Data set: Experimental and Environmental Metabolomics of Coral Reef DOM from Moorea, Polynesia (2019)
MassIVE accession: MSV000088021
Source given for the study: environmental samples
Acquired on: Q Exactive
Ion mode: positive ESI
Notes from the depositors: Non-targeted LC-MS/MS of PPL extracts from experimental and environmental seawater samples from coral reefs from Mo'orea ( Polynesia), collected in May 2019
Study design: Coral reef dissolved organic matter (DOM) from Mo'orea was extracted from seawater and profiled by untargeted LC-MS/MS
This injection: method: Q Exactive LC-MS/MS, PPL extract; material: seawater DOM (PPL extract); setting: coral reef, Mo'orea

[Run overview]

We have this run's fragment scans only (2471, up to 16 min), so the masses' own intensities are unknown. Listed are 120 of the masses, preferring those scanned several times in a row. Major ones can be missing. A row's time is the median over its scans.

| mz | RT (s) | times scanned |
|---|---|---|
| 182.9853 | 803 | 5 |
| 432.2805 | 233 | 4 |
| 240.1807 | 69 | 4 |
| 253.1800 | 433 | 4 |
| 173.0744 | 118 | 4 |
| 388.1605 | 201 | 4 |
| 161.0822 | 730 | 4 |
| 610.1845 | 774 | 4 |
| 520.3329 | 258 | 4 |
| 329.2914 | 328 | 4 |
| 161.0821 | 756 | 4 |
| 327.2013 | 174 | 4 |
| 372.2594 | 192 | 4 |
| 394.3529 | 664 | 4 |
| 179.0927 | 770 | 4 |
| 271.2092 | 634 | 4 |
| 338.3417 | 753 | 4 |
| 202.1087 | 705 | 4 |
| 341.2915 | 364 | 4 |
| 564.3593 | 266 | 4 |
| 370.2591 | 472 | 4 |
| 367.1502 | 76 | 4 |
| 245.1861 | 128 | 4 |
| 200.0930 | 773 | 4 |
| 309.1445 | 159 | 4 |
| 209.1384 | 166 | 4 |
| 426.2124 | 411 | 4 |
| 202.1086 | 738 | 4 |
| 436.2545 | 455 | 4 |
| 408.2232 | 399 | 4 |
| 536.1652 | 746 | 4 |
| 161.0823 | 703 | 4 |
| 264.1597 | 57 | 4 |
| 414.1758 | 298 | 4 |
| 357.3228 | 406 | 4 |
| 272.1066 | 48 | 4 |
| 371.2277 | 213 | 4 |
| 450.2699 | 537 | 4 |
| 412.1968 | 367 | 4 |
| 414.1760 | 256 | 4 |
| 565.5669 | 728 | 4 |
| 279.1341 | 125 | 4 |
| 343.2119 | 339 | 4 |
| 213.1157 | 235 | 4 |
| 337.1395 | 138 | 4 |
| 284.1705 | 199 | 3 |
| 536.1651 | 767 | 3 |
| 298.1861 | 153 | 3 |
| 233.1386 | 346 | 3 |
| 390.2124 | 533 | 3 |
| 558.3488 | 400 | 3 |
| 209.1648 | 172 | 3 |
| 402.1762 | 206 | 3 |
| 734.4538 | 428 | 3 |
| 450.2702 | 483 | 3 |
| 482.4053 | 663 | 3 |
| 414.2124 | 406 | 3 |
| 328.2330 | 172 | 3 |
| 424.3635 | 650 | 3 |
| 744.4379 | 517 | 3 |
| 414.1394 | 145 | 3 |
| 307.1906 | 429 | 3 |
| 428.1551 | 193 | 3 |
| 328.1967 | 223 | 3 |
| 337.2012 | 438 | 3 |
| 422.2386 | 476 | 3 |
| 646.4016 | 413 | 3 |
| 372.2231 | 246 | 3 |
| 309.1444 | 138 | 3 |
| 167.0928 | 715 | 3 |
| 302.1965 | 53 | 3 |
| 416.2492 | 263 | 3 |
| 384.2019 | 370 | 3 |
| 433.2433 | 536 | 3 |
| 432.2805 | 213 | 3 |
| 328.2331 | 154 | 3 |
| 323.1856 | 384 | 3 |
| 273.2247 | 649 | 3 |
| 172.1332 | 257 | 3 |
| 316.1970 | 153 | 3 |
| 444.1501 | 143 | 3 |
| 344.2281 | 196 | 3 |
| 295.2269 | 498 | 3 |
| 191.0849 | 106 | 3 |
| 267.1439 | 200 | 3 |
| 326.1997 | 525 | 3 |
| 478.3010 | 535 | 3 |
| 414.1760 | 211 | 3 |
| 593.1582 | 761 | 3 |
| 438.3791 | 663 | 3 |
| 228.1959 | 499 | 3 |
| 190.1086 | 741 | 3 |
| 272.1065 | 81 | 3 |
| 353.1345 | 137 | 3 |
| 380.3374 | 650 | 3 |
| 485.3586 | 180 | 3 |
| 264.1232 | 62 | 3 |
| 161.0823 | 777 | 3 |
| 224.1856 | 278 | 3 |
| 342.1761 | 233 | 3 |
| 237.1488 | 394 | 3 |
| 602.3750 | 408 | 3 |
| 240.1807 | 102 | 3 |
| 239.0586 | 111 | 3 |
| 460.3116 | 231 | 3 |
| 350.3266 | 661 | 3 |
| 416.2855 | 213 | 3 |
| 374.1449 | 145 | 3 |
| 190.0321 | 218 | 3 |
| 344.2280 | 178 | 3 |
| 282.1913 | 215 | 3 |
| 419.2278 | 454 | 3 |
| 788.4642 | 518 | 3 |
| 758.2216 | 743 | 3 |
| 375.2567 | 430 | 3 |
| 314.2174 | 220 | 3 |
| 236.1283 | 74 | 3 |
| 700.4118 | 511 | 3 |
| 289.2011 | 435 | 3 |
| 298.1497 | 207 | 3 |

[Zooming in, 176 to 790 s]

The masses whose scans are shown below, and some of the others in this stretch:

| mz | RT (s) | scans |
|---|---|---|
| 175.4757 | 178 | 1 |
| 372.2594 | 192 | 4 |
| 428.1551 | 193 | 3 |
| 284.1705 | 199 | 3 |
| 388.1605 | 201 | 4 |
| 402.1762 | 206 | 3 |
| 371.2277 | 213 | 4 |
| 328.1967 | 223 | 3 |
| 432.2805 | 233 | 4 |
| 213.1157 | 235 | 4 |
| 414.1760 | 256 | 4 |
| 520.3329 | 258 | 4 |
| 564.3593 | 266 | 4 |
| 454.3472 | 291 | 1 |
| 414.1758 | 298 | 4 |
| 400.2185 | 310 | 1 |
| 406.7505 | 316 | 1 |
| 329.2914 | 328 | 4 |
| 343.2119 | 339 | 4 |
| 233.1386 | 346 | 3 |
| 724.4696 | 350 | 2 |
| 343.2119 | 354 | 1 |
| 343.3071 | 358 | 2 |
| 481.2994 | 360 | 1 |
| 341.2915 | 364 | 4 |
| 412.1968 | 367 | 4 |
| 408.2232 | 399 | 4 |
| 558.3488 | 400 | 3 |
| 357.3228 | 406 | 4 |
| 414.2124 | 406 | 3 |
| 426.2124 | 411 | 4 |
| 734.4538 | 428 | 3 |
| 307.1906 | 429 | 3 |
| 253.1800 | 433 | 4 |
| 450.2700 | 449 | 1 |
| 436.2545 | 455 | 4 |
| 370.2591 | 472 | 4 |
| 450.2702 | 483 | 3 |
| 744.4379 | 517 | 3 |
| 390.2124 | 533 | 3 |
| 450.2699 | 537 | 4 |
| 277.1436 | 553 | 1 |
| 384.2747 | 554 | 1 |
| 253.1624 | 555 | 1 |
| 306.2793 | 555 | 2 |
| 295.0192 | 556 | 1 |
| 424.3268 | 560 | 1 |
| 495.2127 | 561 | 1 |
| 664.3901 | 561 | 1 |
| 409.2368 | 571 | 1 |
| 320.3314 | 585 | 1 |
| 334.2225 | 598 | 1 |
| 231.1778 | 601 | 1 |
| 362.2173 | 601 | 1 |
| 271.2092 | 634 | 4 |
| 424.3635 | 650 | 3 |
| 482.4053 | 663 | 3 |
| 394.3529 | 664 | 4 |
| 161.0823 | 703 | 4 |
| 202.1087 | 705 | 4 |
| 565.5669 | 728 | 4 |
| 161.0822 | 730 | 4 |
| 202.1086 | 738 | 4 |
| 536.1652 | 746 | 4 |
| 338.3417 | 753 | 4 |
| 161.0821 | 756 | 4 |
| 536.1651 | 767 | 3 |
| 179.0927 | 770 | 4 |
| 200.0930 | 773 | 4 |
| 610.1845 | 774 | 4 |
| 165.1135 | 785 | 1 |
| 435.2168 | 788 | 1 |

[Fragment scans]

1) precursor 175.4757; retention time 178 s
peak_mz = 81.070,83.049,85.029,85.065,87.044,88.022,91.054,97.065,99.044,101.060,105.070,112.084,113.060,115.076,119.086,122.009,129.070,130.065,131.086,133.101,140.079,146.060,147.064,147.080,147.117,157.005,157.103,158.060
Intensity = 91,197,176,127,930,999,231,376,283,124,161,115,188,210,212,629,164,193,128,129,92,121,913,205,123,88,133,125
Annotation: Unknown.

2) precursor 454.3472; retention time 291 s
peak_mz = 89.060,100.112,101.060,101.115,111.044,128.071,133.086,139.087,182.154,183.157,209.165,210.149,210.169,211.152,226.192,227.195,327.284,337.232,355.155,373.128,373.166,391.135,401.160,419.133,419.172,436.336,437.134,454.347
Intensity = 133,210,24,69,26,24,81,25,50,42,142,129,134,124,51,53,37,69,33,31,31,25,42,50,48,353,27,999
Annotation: Losses from the precursor: H2O to 436.336. Fragments with one fitting formula: 139.087 C7H11N2O+, 133.086 C6H13O3+, 128.071 C6H10NO2+, 111.044 C6H7O2+, 101.060 C5H9O2+, 100.112 C6H14N+, 89.060 C4H9O2+. Often a marker: 133.086 (polyethylene glycol unit), 89.060 (polyethylene glycol unit); isomers are possible.

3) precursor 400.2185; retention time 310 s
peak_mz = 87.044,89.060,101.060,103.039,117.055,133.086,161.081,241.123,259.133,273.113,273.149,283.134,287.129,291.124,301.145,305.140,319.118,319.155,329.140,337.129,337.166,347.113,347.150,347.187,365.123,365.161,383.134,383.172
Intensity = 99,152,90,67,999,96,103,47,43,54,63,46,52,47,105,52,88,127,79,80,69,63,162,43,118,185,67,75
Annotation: [M+NH4]+ of C16H30O10; a weak lead is COC(=O)COCCOCCOCCOCCOCCOCC(=O)OC or something close to it. Confidence 0.51. Likely class: Carboxylic acids and derivatives.
Annotated peaks: 161.081: C7H13O4+ | 133.086: C6H13O3+ | 117.055: C5H9O3+ | 103.039: C4H7O3+ | 101.060: C5H9O2+ | 89.060: C4H9O2+ | 87.044: C4H7O2+
Structure candidates for C16H30O10 [M+NH4]+, most likely first: COC(=O)COCCOCCOCCOCCOCCOCC(=O)OC (0.07) | O=C(O)CCOCCOCCOCCOCCOCCOCCC(=O)O (0.07) | not listed (0.86)

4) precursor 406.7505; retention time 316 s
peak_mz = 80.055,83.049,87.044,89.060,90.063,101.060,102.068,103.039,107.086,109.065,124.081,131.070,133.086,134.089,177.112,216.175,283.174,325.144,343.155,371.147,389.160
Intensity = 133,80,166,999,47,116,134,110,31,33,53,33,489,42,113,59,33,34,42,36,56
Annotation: Fragments with one fitting formula: 133.086 C6H13O3+, 103.039 C4H7O3+, 101.060 C5H9O2+, 89.060 C4H9O2+, 87.044 C4H7O2+, 83.049 C5H7O+. Often a marker: 133.086 (polyethylene glycol unit), 89.060 (polyethylene glycol unit); isomers are possible.

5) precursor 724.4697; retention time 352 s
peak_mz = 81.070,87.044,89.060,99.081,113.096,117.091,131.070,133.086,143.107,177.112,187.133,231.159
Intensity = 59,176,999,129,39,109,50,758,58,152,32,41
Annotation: Ion formula probably C32H70NO16+. Confidence 0.59.
Annotated peaks: 231.159: C12H23O4+ | 177.112: C8H17O4+ | 143.107: C8H15O2+ | 133.086: C6H13O3+ | 131.070: C6H11O3+ | 117.091: C6H13O2+ | 99.081: C6H11O+ | 89.060: C4H9O2+ | 87.044: C4H7O2+ | 81.070: C6H9+
Structure candidates for C32H66O16 [M+NH4]+, most likely first: OCCOCCOCCOCCOCCOCCOCCOCCCCOCCOCCOCCOCCOCCOCCOCCO (in silico) (0.11) | CCOCCOCCOCCOCCOCCOCCOCCOCCOCCOCCOCCOCCOCCOCCOCCO (0.04) | not listed (0.85)

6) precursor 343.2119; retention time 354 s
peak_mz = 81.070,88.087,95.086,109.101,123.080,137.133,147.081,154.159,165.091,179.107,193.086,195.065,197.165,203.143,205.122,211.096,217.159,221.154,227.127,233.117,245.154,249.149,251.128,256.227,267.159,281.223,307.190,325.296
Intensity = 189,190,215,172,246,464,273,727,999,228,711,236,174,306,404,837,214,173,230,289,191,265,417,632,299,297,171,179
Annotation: Ion C18H31O6+, likely [M+H]+ of C18H30O6; structure open. Confidence 0.77.
Annotated peaks: 307.190: C18H27O4+ | 267.159: C15H23O4+ | 249.149: C15H21O3+ | 245.154: C16H21O2+ | 227.127: C12H19O4+ | 221.154: C14H21O2+ | 217.159: C15H21O+ | 211.096: C11H15O4+ | 179.107: C11H15O2+ | 165.091: C10H13O2+ | 147.081: C10H11O+ | 137.133: C10H17+ | 123.080: C8H11O+ | 109.101: C8H13+ | 95.086: C7H11+ | 81.070: C6H9+

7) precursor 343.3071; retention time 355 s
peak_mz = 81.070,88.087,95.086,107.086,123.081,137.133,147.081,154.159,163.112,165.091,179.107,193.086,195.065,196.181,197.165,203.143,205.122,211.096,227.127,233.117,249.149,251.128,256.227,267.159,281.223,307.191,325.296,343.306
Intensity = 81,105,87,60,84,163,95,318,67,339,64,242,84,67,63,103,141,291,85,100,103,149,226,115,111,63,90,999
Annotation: Losses from the precursor: H2O to 325.296. Fragments with one fitting formula: 154.159 C10H20N+, 137.133 C10H17+, 123.081 C8H11O+, 107.086 C8H11+, 95.086 C7H11+, 88.087 C3H10N3+, 81.070 C6H9+.

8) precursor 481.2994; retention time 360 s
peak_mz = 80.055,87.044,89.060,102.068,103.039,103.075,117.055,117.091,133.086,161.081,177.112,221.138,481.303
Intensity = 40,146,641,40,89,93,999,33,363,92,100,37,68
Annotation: Fragments with one fitting formula: 161.081 C7H13O4+, 133.086 C6H13O3+, 117.055 C5H9O3+, 103.075 C5H11O2+, 103.039 C4H7O3+, 89.060 C4H9O2+, 87.044 C4H7O2+. Often a marker: 133.086 (polyethylene glycol unit), 89.060 (polyethylene glycol unit); isomers are possible.

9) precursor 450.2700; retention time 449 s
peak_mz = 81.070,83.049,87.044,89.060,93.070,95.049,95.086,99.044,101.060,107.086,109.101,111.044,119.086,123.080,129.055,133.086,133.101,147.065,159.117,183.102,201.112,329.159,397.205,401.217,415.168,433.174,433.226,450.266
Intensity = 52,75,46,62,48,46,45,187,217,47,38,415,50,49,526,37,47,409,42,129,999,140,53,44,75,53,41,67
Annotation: Ion C21H40NO9+, likely [M+NH4]+ of C21H36O9; structure open. Confidence 0.90.
Annotated peaks: 450.266: C21H40NO9+ precursor | 401.217: C20H33O8+ | 201.112: C10H17O4+ | 183.102: C10H15O3+ | 159.117: C12H15+ | 147.065: C6H11O4+ | 133.101: C10H13+ | 129.055: C6H9O3+ | 123.080: C8H11O+ | 119.086: C9H11+ | 111.044: C6H7O2+ | 107.086: C8H11+ | 101.060: C5H9O2+ | 99.044: C5H7O2+ | 95.086: C7H11+ | 95.049: C6H7O+ | 93.070: C7H9+ | 89.060: C4H9O2+ | 87.044: C4H7O2+ | 83.049: C5H7O+ | 81.070: C6H9+

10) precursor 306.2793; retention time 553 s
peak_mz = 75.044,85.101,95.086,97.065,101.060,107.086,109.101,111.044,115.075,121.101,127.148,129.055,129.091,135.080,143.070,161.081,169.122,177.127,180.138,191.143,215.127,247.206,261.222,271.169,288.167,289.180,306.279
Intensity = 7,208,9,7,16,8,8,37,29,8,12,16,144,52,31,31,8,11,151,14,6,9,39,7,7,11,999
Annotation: Ion C20H36NO+, likely [M+H]+ of C20H35NO; structure open. Confidence 0.76.
Annotated peaks: 306.279: C20H36NO+ precursor | 261.222: C18H29O+ | 247.206: C17H27O+ | 191.143: C13H19O+ | 180.138: C11H18NO+ | 177.127: C12H17O+ | 135.080: C9H11O+ | 127.148: C9H19+ | 107.086: C8H11+ | 95.086: C7H11+ | 85.101: C6H13+

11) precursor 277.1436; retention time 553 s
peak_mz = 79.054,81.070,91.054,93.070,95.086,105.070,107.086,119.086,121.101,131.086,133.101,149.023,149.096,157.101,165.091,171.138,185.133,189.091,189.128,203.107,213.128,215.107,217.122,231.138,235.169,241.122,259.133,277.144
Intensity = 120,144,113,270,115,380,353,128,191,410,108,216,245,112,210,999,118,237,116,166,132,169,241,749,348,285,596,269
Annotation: The ion is C16H21O4+. Confidence 1.00.
Annotated peaks: 277.144: C16H21O4+ precursor | 259.133: C16H19O3+ | 241.122: C16H17O2+ | 231.138: C15H19O2+ | 217.122: C14H17O2+ | 215.107: C14H15O2+ | 213.128: C15H17O+ | 203.107: C13H15O2+ | 189.128: C13H17O+ | 189.091: C12H13O2+ | 185.133: C14H17+ | 165.091: C10H13O2+ | 157.101: C12H13+ | 149.096: C10H13O+ | 149.023: C8H5O3+ | 133.101: C10H13+ | 131.086: C10H11+ | 121.101: C9H13+ | 119.086: C9H11+ | 107.086: C8H11+ | 105.070: C8H9+ | 95.086: C7H11+ | 93.070: C7H9+ | 91.054: C7H7+ | 81.070: C6H9+ | 79.054: C6H7+

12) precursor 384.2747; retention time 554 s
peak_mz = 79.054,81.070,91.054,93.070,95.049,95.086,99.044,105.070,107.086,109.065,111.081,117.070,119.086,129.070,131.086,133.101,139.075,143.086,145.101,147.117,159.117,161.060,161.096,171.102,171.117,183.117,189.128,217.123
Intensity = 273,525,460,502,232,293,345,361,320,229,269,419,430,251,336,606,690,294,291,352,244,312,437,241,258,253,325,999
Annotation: Ion C21H38NO5+, likely [M+NH4]+ of C21H34O5; structure open. Confidence 0.86.
Annotated peaks: 189.128: C13H17O+ | 183.117: C14H15+ | 171.117: C13H15+ | 171.102: C9H15O3+ | 161.096: C11H13O+ | 161.060: C10H9O2+ | 159.117: C12H15+ | 147.117: C11H15+ | 145.101: C11H13+ | 143.086: C11H11+ | 139.075: C8H11O2+ | 133.101: C10H13+ | 131.086: C10H11+ | 129.070: C10H9+ | 119.086: C9H11+ | 117.070: C9H9+ | 111.081: C7H11O+ | 109.065: C7H9O+ | 107.086: C8H11+ | 105.070: C8H9+ | 99.044: C5H7O2+ | 95.086: C7H11+ | 95.049: C6H7O+ | 93.070: C7H9+ | 91.054: C7H7+ | 81.070: C6H9+ | 79.054: C6H7+

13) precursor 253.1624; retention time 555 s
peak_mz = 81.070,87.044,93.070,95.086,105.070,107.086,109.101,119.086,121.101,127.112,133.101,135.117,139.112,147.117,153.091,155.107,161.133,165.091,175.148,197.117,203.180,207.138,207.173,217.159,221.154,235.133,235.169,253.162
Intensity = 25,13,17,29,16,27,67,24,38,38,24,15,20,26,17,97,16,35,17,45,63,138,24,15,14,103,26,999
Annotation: Ion formula probably C15H25OS+. This ion alone may not settle the call.

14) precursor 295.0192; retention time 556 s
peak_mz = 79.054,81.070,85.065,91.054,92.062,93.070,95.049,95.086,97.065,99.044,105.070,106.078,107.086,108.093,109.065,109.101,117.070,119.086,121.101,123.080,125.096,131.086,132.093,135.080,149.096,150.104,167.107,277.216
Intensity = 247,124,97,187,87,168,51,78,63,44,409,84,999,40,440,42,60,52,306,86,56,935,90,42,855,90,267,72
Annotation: Fragments with one fitting formula: 93.070 C7H9+, 91.054 C7H7+, 85.065 C5H9O+, 81.070 C6H9+, 79.054 C6H7+. Often a marker: 91.054 (benzyl or tropylium); isomers are possible.

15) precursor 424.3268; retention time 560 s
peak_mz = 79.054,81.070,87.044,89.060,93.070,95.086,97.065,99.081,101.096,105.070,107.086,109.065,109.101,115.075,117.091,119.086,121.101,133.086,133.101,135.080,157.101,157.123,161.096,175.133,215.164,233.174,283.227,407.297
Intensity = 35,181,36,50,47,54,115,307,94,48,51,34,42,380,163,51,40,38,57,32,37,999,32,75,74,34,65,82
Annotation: [M+NH4]+ of C21H42O7; a weak lead is C=CCOCC(C)OCC(C)OCC(C)OCC(C)OCC(C)OCC(C)O or something close to it. Confidence 0.50. Likely class: Organooxygen compounds.
Annotated peaks: 215.164: C12H23O3+ | 175.133: C9H19O3+ | 157.123: C9H17O2+ | 133.101: C10H13+ | 121.101: C9H13+ | 119.086: C9H11+ | 117.091: C6H13O2+ | 115.075: C6H11O2+ | 109.101: C8H13+ | 107.086: C8H11+ | 105.070: C8H9+ | 101.096: C6H13O+ | 99.081: C6H11O+ | 97.065: C6H9O+ | 95.086: C7H11+ | 93.070: C7H9+ | 89.060: C4H9O2+ | 81.070: C6H9+
Structure candidates for C21H42O7 [M+NH4]+, most likely first: C=CCOCC(C)OCC(C)OCC(C)OCC(C)OCC(C)OCC(C)O (0.41) | not listed (0.59)

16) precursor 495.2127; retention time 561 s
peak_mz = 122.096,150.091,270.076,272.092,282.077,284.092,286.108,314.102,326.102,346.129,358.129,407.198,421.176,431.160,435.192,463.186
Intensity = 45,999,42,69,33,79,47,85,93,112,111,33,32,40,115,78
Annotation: Ion C27H31N2O7+, likely [M+H]+ of C27H30N2O7; structure open. Confidence 0.84.
Annotated peaks: 463.186: C26H27N2O6+ | 435.192: C25H27N2O5+ | 431.160: C25H23N2O5+ | 358.129: C19H20NO6+ | 346.129: C18H20NO6+ | 326.102: C18H16NO5+ | 314.102: C17H16NO5+ | 286.108: C16H16NO4+ | 284.092: C16H14NO4+ | 272.092: C15H14NO4+ | 270.076: C15H12NO4+ | 150.091: C9H12NO+ | 122.096: C8H12N+

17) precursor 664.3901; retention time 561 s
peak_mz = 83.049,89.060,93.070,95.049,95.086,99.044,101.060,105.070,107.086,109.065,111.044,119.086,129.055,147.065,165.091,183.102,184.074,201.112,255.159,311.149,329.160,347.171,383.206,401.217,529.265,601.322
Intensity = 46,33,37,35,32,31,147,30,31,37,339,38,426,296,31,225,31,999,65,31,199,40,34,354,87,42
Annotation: Ion C32H58NO13+, likely [M+NH4]+ of C32H54O13; structure open. Confidence 0.70.
Annotated peaks: 601.322: C30H49O12+ | 401.217: C20H33O8+ | 329.160: C16H25O7+ | 255.159: C14H23O4+ | 201.112: C10H17O4+ | 183.102: C10H15O3+ | 147.065: C6H11O4+ | 129.055: C6H9O3+ | 111.044: C6H7O2+ | 101.060: C5H9O2+ | 83.049: C5H7O+

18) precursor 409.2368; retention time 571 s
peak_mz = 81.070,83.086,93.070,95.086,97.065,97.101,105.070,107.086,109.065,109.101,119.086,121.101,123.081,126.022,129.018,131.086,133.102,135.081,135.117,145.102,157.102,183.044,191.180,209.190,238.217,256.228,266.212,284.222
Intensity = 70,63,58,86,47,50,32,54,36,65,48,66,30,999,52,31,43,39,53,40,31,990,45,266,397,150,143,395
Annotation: Fragments with one fitting formula: 135.117 C10H15+, 129.018 C5H5O4+, 121.101 C9H13+, 109.101 C8H13+, 107.086 C8H11+, 97.101 C7H13+, 95.086 C7H11+, 93.070 C7H9+, 83.086 C6H11+, 81.070 C6H9+. Tentative formulas, best first: C18H37N2O6S+ 0.28.

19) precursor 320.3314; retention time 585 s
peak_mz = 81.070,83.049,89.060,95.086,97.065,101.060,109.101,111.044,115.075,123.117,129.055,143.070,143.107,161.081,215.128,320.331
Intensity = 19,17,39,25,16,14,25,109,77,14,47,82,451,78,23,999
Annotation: Fragments with one fitting formula: 115.075 C6H11O2+, 111.044 C6H7O2+, 109.101 C8H13+, 95.086 C7H11+, 89.060 C4H9O2+.

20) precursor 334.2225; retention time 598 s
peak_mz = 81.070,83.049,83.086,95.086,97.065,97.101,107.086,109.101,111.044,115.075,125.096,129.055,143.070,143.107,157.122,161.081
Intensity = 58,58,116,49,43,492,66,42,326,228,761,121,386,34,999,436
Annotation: Ion C16H32NO6+, likely [M+NH4]+ of C16H28O6; structure open. Confidence 0.98. Likely class: Fatty Acyls.
Annotated peaks: 161.081: C7H13O4+ | 157.122: C9H17O2+ | 143.070: C7H11O3+ | 129.055: C6H9O3+ | 125.096: C8H13O+ | 115.075: C6H11O2+ | 111.044: C6H7O2+ | 109.101: C8H13+ | 107.086: C8H11+ | 97.101: C7H13+ | 97.065: C6H9O+ | 95.086: C7H11+ | 83.086: C6H11+ | 83.049: C5H7O+ | 81.070: C6H9+

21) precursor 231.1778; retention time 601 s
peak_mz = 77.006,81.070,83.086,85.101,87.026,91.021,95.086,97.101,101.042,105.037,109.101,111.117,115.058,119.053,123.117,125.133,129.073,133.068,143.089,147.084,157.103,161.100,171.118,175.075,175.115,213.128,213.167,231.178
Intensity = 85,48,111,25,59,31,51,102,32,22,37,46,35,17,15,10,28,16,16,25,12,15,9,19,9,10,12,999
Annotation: Ion C13H27OS+, likely [M+H]+ of C13H26OS; structure open. Confidence 0.96.
Annotated peaks: 231.178: C13H27OS+ precursor | 213.167: C13H25S+ | 175.115: C9H19OS+ | 161.100: C8H17OS+ | 147.084: C7H15OS+ | 143.089: C8H15S+ | 133.068: C6H13OS+ | 129.073: C7H13S+ | 125.133: C9H17+ | 123.117: C9H15+ | 119.053: C5H11OS+ | 115.058: C6H11S+ | 111.117: C8H15+ | 109.101: C8H13+ | 105.037: C4H9OS+ | 101.042: C5H9S+ | 97.101: C7H13+ | 95.086: C7H11+ | 91.021: C3H7OS+ | 87.026: C4H7S+ | 85.101: C6H13+ | 83.086: C6H11+ | 81.070: C6H9+ | 77.006: C2H5OS+

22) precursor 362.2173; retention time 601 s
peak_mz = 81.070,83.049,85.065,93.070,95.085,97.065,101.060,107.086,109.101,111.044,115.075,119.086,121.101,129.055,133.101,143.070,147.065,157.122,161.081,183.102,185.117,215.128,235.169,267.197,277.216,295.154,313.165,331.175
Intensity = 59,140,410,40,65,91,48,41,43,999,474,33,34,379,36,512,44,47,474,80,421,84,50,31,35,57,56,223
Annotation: The ion is C17H32NO7+. Confidence 0.92.
Annotated peaks: 331.175: C16H27O7+ | 313.165: C16H25O6+ | 295.154: C16H23O5+ | 235.169: C15H23O2+ | 215.128: C11H19O4+ | 185.117: C10H17O3+ | 183.102: C10H15O3+ | 161.081: C7H13O4+ | 157.122: C9H17O2+ | 147.065: C6H11O4+ | 143.070: C7H11O3+ | 129.055: C6H9O3+ | 115.075: C6H11O2+ | 111.044: C6H7O2+ | 109.101: C8H13+ | 107.086: C8H11+ | 101.060: C5H9O2+ | 97.065: C6H9O+ | 95.085: C7H11+ | 93.070: C7H9+ | 85.065: C5H9O+ | 83.049: C5H7O+ | 81.070: C6H9+

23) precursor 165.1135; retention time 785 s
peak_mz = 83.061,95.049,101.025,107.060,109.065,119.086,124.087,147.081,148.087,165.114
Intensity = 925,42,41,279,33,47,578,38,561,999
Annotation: The ion is C8H13N4+. Confidence 1.00.
Annotated peaks: 165.114: C8H13N4+ precursor | 148.087: C8H10N3+ | 124.087: C6H10N3+ | 107.060: C6H7N2+ | 83.061: C4H7N2+

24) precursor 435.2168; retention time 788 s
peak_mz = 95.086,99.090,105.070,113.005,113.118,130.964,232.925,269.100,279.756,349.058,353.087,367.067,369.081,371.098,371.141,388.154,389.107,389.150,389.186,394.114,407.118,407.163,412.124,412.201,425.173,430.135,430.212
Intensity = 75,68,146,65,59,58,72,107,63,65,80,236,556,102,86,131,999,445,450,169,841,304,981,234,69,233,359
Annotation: Fragments with one fitting formula: 105.070 C8H9+, 95.086 C7H11+.

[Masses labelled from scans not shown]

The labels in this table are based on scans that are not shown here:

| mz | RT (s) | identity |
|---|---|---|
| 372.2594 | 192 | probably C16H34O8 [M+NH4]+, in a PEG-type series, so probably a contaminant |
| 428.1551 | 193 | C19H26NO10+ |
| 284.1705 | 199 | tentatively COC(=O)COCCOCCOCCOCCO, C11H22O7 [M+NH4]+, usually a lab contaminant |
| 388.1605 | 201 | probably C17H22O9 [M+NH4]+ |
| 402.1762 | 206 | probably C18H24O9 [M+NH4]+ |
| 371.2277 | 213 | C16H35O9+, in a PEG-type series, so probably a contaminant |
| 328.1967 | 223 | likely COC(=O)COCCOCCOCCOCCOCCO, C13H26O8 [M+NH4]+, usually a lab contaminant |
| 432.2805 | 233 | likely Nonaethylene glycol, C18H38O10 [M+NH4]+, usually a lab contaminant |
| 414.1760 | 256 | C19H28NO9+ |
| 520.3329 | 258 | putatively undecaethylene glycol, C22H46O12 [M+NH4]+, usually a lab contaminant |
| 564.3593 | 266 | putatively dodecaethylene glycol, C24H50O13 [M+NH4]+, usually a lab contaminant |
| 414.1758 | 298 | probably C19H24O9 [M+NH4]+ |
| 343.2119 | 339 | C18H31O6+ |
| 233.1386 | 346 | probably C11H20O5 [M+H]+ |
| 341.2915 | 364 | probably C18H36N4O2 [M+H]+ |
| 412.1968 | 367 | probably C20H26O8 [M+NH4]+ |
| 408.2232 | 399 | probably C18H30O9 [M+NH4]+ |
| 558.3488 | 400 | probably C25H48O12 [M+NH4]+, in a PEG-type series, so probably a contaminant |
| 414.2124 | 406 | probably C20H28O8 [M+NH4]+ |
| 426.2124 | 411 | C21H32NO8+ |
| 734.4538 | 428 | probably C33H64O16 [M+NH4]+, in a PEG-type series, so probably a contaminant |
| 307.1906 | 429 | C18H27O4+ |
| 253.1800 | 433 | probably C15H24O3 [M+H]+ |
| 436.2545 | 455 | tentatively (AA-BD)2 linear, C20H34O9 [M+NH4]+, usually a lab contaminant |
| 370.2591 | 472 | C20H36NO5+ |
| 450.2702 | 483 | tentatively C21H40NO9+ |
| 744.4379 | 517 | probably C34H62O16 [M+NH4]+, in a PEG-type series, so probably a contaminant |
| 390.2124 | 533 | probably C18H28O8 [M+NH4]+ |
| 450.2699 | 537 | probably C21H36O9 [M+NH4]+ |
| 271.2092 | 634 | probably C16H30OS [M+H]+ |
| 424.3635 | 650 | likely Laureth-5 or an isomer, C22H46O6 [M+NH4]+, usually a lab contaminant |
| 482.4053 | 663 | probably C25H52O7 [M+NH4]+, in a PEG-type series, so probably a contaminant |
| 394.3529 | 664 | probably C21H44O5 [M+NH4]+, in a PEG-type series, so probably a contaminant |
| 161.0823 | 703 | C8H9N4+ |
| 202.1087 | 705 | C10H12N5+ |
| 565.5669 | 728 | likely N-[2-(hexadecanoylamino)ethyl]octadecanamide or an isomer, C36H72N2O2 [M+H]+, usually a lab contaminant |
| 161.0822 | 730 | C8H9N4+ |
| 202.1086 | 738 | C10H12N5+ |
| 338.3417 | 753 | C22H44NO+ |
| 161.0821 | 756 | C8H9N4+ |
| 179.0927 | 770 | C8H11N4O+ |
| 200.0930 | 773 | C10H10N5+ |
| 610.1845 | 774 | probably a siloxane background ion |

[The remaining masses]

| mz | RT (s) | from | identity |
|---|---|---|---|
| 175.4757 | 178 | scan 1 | unlabelled |
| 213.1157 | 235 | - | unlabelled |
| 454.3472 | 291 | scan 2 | unlabelled |
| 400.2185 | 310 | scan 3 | tentatively COC(=O)COCCOCCOCCOCCOCCOCC(=O)OC or an isomer, C16H30O10 [M+NH4]+, usually a lab contaminant |
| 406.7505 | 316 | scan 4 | unlabelled |
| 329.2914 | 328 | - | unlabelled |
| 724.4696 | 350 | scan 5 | tentatively C32H70NO16+, in a PEG-type series, so probably a contaminant |
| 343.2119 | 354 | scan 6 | probably C18H30O6 [M+H]+ |
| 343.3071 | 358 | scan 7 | unlabelled |
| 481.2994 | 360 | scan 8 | unlabelled |
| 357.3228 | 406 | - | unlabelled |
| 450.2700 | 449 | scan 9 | probably C21H36O9 [M+NH4]+ |
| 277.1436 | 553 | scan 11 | C16H21O4+ |
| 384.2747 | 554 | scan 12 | probably C21H34O5 [M+NH4]+ |
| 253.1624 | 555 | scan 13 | tentatively C15H25OS+ |
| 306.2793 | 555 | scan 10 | probably C20H35NO [M+H]+ |
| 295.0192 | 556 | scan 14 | unlabelled |
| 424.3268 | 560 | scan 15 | tentatively C=CCOCC(C)OCC(C)OCC(C)OCC(C)OCC(C)OCC(C)O or an isomer, C21H42O7 [M+NH4]+, usually a lab contaminant |
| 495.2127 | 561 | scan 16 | probably C27H30N2O7 [M+H]+ |
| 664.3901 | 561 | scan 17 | probably C32H54O13 [M+NH4]+ |
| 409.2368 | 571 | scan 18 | unlabelled |
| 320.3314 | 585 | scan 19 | unlabelled |
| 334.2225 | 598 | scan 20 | probably C16H28O6 [M+NH4]+ |
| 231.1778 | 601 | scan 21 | probably C13H26OS [M+H]+ |
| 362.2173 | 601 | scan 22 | C17H32NO7+ |
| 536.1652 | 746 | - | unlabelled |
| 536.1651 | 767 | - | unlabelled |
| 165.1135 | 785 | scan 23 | C8H13N4+ |
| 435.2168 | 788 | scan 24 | unlabelled |